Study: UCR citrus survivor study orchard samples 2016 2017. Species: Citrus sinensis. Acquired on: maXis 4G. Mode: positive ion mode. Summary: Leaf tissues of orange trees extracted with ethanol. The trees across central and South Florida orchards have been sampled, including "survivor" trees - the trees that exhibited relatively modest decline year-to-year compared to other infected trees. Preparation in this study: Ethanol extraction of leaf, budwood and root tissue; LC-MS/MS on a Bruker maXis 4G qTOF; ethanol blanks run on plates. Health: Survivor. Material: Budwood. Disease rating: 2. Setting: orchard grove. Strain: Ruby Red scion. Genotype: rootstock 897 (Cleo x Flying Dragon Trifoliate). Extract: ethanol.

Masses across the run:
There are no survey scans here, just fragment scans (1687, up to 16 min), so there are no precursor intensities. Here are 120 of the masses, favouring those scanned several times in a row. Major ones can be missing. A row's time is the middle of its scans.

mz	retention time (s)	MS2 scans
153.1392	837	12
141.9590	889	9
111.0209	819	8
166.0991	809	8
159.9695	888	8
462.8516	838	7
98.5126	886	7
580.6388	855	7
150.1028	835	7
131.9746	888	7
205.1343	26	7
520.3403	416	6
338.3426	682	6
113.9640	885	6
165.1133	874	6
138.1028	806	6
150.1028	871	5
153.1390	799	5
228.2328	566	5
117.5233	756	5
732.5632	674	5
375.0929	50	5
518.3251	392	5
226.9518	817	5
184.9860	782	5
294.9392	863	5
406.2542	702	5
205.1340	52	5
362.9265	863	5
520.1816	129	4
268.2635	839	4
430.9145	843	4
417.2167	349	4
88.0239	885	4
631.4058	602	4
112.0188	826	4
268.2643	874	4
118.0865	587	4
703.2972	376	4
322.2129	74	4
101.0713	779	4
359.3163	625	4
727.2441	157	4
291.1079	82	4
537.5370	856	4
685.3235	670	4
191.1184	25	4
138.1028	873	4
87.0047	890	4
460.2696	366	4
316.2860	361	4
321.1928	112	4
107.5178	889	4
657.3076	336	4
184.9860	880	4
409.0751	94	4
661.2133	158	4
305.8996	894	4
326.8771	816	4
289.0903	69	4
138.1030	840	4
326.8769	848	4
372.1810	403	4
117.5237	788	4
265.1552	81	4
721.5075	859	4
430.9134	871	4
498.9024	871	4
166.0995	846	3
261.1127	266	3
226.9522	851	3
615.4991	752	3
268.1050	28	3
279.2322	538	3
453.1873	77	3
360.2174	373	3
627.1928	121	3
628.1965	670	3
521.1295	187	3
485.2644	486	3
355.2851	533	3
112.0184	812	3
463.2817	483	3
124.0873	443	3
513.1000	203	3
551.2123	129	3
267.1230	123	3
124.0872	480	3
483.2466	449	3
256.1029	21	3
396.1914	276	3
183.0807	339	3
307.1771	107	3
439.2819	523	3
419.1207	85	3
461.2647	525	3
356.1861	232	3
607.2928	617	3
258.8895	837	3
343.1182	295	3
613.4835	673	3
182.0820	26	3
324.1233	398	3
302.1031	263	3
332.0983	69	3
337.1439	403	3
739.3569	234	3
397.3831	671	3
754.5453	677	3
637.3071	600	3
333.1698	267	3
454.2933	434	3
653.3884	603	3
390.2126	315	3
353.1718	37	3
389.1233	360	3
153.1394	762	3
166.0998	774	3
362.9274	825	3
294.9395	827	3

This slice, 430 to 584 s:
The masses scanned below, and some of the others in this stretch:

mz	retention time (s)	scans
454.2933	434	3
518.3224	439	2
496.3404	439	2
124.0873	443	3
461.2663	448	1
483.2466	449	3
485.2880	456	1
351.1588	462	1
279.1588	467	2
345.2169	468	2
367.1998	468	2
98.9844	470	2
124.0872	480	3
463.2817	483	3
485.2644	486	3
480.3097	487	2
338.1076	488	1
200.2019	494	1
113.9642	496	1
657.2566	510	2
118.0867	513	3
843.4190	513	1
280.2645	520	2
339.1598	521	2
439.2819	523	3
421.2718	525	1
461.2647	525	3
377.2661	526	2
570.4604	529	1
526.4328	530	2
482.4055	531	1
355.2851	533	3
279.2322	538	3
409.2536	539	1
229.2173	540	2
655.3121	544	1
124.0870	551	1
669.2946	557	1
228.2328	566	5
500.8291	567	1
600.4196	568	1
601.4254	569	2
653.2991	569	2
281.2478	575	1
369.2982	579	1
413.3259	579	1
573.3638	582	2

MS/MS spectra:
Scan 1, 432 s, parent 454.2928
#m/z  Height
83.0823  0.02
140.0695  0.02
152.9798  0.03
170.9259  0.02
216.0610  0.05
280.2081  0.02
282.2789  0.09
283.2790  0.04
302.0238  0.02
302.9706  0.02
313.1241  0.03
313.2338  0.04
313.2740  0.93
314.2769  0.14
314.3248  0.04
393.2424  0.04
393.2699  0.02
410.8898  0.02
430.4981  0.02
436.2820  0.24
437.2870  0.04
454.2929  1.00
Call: [M+H]+ of LPE 16:0, C21H44NO7P (rule-based lipid annotation).
Peak assignments:
282.2789 C18H36NO+
313.2740 C19H37O3+
393.2424 C19H38O6P+ loss of C2H7NO
436.2820 C21H43NO6P+ loss of H2O
454.2929 C21H45NO7P+ (precursor)

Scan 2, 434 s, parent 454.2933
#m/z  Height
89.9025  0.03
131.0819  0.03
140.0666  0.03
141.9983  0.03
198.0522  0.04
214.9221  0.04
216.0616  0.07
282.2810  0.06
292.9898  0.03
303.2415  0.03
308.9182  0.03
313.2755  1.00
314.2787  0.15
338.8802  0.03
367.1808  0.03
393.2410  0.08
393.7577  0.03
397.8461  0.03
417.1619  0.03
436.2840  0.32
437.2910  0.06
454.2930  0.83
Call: Level 3: LPE 16:0 | C21H44NO7P | [M+H]+.
Peak assignments:
198.0522 C5H13NO5P+
313.2755 C19H37O3+
393.2410 C19H38O6P+ loss of C2H7NO
436.2840 C21H43NO6P+ loss of H2O
454.2930 C21H45NO7P+ (precursor)

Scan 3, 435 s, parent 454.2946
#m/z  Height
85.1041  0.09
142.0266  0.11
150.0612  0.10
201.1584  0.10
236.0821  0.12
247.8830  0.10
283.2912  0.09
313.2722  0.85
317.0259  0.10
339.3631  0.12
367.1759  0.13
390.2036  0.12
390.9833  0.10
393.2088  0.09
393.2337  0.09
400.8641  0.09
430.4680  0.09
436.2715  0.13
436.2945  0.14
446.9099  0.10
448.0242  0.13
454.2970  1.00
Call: lysophosphatidylethanolamine; LPE 16:0; C21H44NO7P; [M+H]+.
Peak assignments:
142.0266 C2H9NO4P+
454.2970 C21H45NO7P+ (precursor)

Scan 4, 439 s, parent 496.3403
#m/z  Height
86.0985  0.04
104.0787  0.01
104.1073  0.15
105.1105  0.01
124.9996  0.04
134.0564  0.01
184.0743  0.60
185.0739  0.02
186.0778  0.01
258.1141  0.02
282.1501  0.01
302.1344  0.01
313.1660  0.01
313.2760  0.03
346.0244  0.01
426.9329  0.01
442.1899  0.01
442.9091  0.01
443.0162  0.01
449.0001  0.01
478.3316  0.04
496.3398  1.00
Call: lysophosphatidylcholine; LPC 16:0; C24H50NO7P; [M+H]+. The spectrum gives chain length, not branching or attachment site.
Peak assignments:
104.1073 C5H14NO+
124.9996 C2H6O4P+
184.0743 C5H15NO4P+
478.3316 C24H49NO6P+ loss of H2O
496.3398 C24H51NO7P+ (precursor)

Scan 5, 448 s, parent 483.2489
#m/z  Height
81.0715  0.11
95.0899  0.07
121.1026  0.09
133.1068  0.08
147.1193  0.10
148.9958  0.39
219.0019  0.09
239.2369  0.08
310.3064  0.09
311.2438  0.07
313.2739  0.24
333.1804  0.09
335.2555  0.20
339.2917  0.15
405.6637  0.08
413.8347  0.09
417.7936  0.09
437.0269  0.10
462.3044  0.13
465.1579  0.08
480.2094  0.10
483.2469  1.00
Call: Tentative composition C23H41NaO7P+. This ion alone may not settle the call.

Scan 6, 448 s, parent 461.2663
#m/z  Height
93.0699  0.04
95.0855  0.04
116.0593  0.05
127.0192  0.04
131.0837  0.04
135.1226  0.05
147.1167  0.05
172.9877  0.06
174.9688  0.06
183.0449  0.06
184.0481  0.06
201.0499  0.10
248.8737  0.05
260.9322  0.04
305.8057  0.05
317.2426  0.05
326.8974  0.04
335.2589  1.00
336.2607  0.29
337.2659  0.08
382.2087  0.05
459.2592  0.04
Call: Ion C23H42O7P+, likely [M+H]+ of C23H41O7P; structure open. This scan alone may not settle the call. Estimated probability 0.75.
Candidates for C23H41O7P [M+H]+, with the chance of each:
0.27 CCC=CCC=CCC=CCCCCCCCC(=O)OCC(O)COP(=O)(O)OCC
0.18 CCCCCC=CCC=CCC=CCCCCC(=O)OCC(O)COP(=O)(O)OCC
0.55 none of these
Peak assignments:
93.0699 C7H9+
95.0855 C7H11+
147.1167 C11H15+
183.0449 C12H7O2+
335.2589 C21H35O3+

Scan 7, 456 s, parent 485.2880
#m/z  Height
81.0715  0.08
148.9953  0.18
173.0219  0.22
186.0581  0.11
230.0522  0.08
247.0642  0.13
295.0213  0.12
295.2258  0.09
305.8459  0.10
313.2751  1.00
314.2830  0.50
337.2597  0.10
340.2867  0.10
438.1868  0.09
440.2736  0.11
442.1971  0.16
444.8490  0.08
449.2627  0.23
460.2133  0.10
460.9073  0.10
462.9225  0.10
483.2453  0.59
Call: Probably LPG 16:0, C22H45O9P, as [M+H]+.

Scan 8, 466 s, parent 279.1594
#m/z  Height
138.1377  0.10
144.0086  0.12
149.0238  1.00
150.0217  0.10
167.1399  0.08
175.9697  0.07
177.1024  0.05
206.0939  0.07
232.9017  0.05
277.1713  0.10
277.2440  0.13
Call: Ion C16H23O4+, likely [M+H]+ of C16H22O4; structure open. Estimated probability 0.97. Class: Benzene and substituted derivatives.
Candidates for C16H22O4 [M+H]+, with the chance of each:
0.36 Dibutyl phthalate, CCCCOC(=O)c1ccccc1C(=O)OCCCC
0.04 Diisobutyl phthalate, CC(C)COC(=O)c1ccccc1C(=O)OCC(C)C
0.03 Octyl hydrogen phthalate, CCCCCCCCOC(=O)c1ccccc1C(=O)O
0.57 none of these
Peak assignments:
149.0238 C8H5O3+

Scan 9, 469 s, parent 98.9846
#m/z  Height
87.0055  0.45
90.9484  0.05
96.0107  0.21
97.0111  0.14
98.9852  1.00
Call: Tentative composition H4O4P+. Possibly formed in the source.

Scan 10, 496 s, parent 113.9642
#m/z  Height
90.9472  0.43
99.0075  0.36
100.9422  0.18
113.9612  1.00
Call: Likely iron adduct ion: FeC2H4NO+. This scan alone may not settle the call. Estimated probability 0.94.

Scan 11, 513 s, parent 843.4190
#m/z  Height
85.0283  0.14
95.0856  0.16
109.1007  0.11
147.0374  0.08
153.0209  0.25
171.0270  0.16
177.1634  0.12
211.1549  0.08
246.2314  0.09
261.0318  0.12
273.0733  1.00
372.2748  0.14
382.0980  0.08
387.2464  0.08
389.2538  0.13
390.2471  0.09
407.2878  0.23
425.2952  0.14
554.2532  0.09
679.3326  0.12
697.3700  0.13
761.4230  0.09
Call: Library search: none. No formula scored well. By mass alone: 109.1007 C8H13+, 95.0856 C7H11+, 85.0283 C4H5O2+.

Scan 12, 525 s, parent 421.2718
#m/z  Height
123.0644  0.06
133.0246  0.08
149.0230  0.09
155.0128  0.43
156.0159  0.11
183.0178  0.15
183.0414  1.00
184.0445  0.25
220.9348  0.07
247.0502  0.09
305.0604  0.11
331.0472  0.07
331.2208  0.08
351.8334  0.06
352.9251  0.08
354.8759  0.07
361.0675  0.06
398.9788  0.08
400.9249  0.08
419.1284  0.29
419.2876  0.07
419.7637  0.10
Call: Tentative composition C21H42O6P+. This ion alone may not settle the call.

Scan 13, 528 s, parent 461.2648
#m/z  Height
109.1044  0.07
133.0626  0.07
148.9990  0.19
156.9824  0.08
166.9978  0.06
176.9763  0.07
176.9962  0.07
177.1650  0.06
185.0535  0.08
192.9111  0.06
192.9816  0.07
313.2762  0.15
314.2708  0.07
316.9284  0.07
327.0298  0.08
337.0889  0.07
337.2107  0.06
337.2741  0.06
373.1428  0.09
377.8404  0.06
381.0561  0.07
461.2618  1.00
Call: Tentative composition C21H43NaO7P+. This ion alone may not settle the call.

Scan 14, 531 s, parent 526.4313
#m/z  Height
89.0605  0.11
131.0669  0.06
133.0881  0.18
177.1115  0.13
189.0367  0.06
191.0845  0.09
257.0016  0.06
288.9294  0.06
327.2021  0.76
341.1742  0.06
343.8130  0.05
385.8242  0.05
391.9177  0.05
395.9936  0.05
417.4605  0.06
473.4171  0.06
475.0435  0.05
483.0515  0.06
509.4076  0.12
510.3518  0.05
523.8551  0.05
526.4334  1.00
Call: Tentative composition C27H60NO8+. Estimated probability 0.59.
Peak assignments:
327.2021 C14H31O8+
509.4076 C27H57O8+ loss of NH3
526.4334 C27H60NO8+ (precursor)

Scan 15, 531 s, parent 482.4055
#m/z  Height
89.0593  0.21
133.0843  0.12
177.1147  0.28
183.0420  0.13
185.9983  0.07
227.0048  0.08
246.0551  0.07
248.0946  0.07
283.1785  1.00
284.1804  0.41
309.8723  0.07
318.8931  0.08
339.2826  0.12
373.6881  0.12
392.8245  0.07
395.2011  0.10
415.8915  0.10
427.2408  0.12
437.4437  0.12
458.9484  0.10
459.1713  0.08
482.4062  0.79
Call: Tentative composition C25H56NO7+. This spectrum alone may not be enough to confirm it. Some main peaks are unassigned, so the spectrum may be mixed.

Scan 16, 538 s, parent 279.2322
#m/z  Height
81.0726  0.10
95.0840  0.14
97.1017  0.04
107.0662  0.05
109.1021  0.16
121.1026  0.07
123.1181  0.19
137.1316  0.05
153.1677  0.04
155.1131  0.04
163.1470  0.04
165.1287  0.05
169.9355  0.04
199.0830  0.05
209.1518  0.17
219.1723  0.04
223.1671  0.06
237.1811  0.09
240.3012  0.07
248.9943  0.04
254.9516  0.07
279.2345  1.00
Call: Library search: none. No formula scored well. By mass alone: 109.1021 C8H13+, 97.1017 C7H13+.

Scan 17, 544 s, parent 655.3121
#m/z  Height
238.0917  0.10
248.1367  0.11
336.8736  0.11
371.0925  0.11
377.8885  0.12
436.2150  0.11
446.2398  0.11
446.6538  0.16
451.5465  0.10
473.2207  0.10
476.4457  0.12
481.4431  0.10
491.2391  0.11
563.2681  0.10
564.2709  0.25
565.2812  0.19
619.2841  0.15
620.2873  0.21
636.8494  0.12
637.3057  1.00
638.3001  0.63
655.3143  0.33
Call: Tentative composition C37H43N4O7+. This scan alone may not settle the call. Estimated probability 0.82.
Peak assignments:
238.0917 C8H16NO7+
371.0925 C23H15O5+
436.2150 C29H28N2O2+•
446.2398 C24H34N2O6+•
563.2681 C34H35N4O4+ loss of C3H8O3
564.2709 C31H38N3O7+ loss of C6H5N
565.2812 C34H37N4O4+ loss of C3H6O3
637.3057 C37H41N4O6+ loss of H2O
655.3143 C37H43N4O7+ (precursor)

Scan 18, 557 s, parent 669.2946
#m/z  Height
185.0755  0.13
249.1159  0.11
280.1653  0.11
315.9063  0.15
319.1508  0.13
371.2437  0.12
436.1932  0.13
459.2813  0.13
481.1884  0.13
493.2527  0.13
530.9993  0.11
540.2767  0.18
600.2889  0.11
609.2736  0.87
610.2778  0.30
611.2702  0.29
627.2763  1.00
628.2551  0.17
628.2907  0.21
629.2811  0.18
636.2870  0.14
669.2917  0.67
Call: Tentative composition C37H41N4O8+. This scan alone may not settle the call.

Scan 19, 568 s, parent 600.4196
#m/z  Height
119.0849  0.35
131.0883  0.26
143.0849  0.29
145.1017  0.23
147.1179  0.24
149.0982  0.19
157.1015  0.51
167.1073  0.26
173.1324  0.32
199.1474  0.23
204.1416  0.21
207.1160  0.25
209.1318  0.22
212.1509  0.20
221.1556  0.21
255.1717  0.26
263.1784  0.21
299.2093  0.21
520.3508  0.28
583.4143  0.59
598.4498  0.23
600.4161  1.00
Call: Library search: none. No formula scored well. By mass alone: 173.1324 C13H17+, 167.1073 C10H15O2+, 157.1015 C12H13+, 145.1017 C11H13+.

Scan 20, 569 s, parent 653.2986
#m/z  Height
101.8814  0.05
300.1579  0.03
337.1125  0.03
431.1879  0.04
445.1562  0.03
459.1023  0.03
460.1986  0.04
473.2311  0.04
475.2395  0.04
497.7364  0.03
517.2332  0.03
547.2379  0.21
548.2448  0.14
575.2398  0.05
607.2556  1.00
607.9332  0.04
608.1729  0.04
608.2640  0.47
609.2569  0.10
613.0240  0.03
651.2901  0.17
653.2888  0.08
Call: Ion C37H41N4O7+, likely [M+H]+ of C37H40N4O7; structure open. Estimated probability 0.92. Class: Tetrapyrroles and derivatives.
Peak assignments:
475.2395 C32H31N2O2+
547.2379 C35H33NO5+•
548.2448 C35H34NO5+
607.2556 C35H35N4O6+ loss of C2H6O

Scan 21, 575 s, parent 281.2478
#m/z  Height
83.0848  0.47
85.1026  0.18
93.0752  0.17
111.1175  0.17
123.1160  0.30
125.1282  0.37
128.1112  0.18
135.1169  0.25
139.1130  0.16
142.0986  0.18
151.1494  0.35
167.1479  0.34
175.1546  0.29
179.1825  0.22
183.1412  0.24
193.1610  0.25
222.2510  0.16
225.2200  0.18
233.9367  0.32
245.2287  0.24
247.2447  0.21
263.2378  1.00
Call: The ion is C18H33O2+. Some main peaks are unassigned, so the spectrum may be mixed.

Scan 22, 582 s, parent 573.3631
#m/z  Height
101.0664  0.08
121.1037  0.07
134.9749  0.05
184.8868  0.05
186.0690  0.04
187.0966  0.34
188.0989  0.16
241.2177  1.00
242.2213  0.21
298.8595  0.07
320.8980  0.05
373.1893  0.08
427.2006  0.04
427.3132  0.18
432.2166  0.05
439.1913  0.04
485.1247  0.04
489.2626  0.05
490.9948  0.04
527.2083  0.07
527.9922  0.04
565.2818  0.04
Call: Tentative composition C30H53O10+. Estimated probability 0.61.
Peak assignments:
187.0966 C9H15O4+
241.2177 C15H29O2+

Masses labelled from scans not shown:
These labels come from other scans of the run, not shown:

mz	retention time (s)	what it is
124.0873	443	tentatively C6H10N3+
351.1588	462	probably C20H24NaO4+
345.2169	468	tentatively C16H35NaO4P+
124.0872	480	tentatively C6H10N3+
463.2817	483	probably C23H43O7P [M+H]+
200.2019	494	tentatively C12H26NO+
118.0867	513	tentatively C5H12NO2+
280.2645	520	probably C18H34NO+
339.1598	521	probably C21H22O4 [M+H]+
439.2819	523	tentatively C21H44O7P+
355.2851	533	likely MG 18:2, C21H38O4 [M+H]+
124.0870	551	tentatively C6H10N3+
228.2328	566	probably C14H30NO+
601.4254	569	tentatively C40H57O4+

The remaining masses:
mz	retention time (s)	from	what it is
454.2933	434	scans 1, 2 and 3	LPE 16:0, C21H44NO7P [M+H]+
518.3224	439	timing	probably [M+Na]+ of the molecule that gives 496.3404 (LPC 16:0)
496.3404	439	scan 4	LPC 16:0, C24H50NO7P [M+H]+
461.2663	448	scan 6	probably C23H41O7P [M+H]+
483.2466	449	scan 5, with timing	probably [M+Na]+ of the molecule that gives 461.2663 (C23H41O7P)
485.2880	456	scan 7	likely LPG 16:0, C22H45O9P [M+H]+
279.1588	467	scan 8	probably C16H22O4 [M+H]+
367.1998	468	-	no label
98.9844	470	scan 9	tentatively H4O4P+
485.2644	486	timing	probably [M+Na]+ of the molecule that gives 463.2817 (C23H43O7P)
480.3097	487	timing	probably [M+NH4]+ of the molecule that gives 463.2817 (C23H43O7P)
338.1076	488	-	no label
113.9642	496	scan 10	probably an iron adduct ion
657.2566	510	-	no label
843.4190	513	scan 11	no label
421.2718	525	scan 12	tentatively C21H42O6P+
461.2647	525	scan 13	tentatively C21H43NaO7P+
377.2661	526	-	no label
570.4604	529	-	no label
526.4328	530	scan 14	tentatively C27H60NO8+
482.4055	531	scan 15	tentatively C25H56NO7+ (the spectrum may be mixed)
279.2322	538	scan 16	no label
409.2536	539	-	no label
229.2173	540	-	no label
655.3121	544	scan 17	tentatively C37H43N4O7+
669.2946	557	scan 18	tentatively C37H41N4O8+
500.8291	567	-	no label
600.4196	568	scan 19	no label
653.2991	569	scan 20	probably C37H40N4O7 [M+H]+
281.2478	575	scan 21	probably C18H33O2+ (the spectrum may be mixed)
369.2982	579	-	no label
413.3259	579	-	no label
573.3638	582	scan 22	tentatively C30H53O10+

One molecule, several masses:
- At 439 s, 2 masses probably come from one molecule, LPC 16:0 (C24H50NO7P): 496.3404 [M+H]+ and 518.3224 [M+Na]+.
- At 448 s, 2 masses probably come from one molecule, C23H41O7P: 461.2663 [M+H]+ and 483.2466 [M+Na]+.
- At 483 s, 3 masses probably come from one molecule, C23H43O7P: 463.2817 [M+H]+, 485.2644 [M+Na]+ and 480.3097 [M+NH4]+.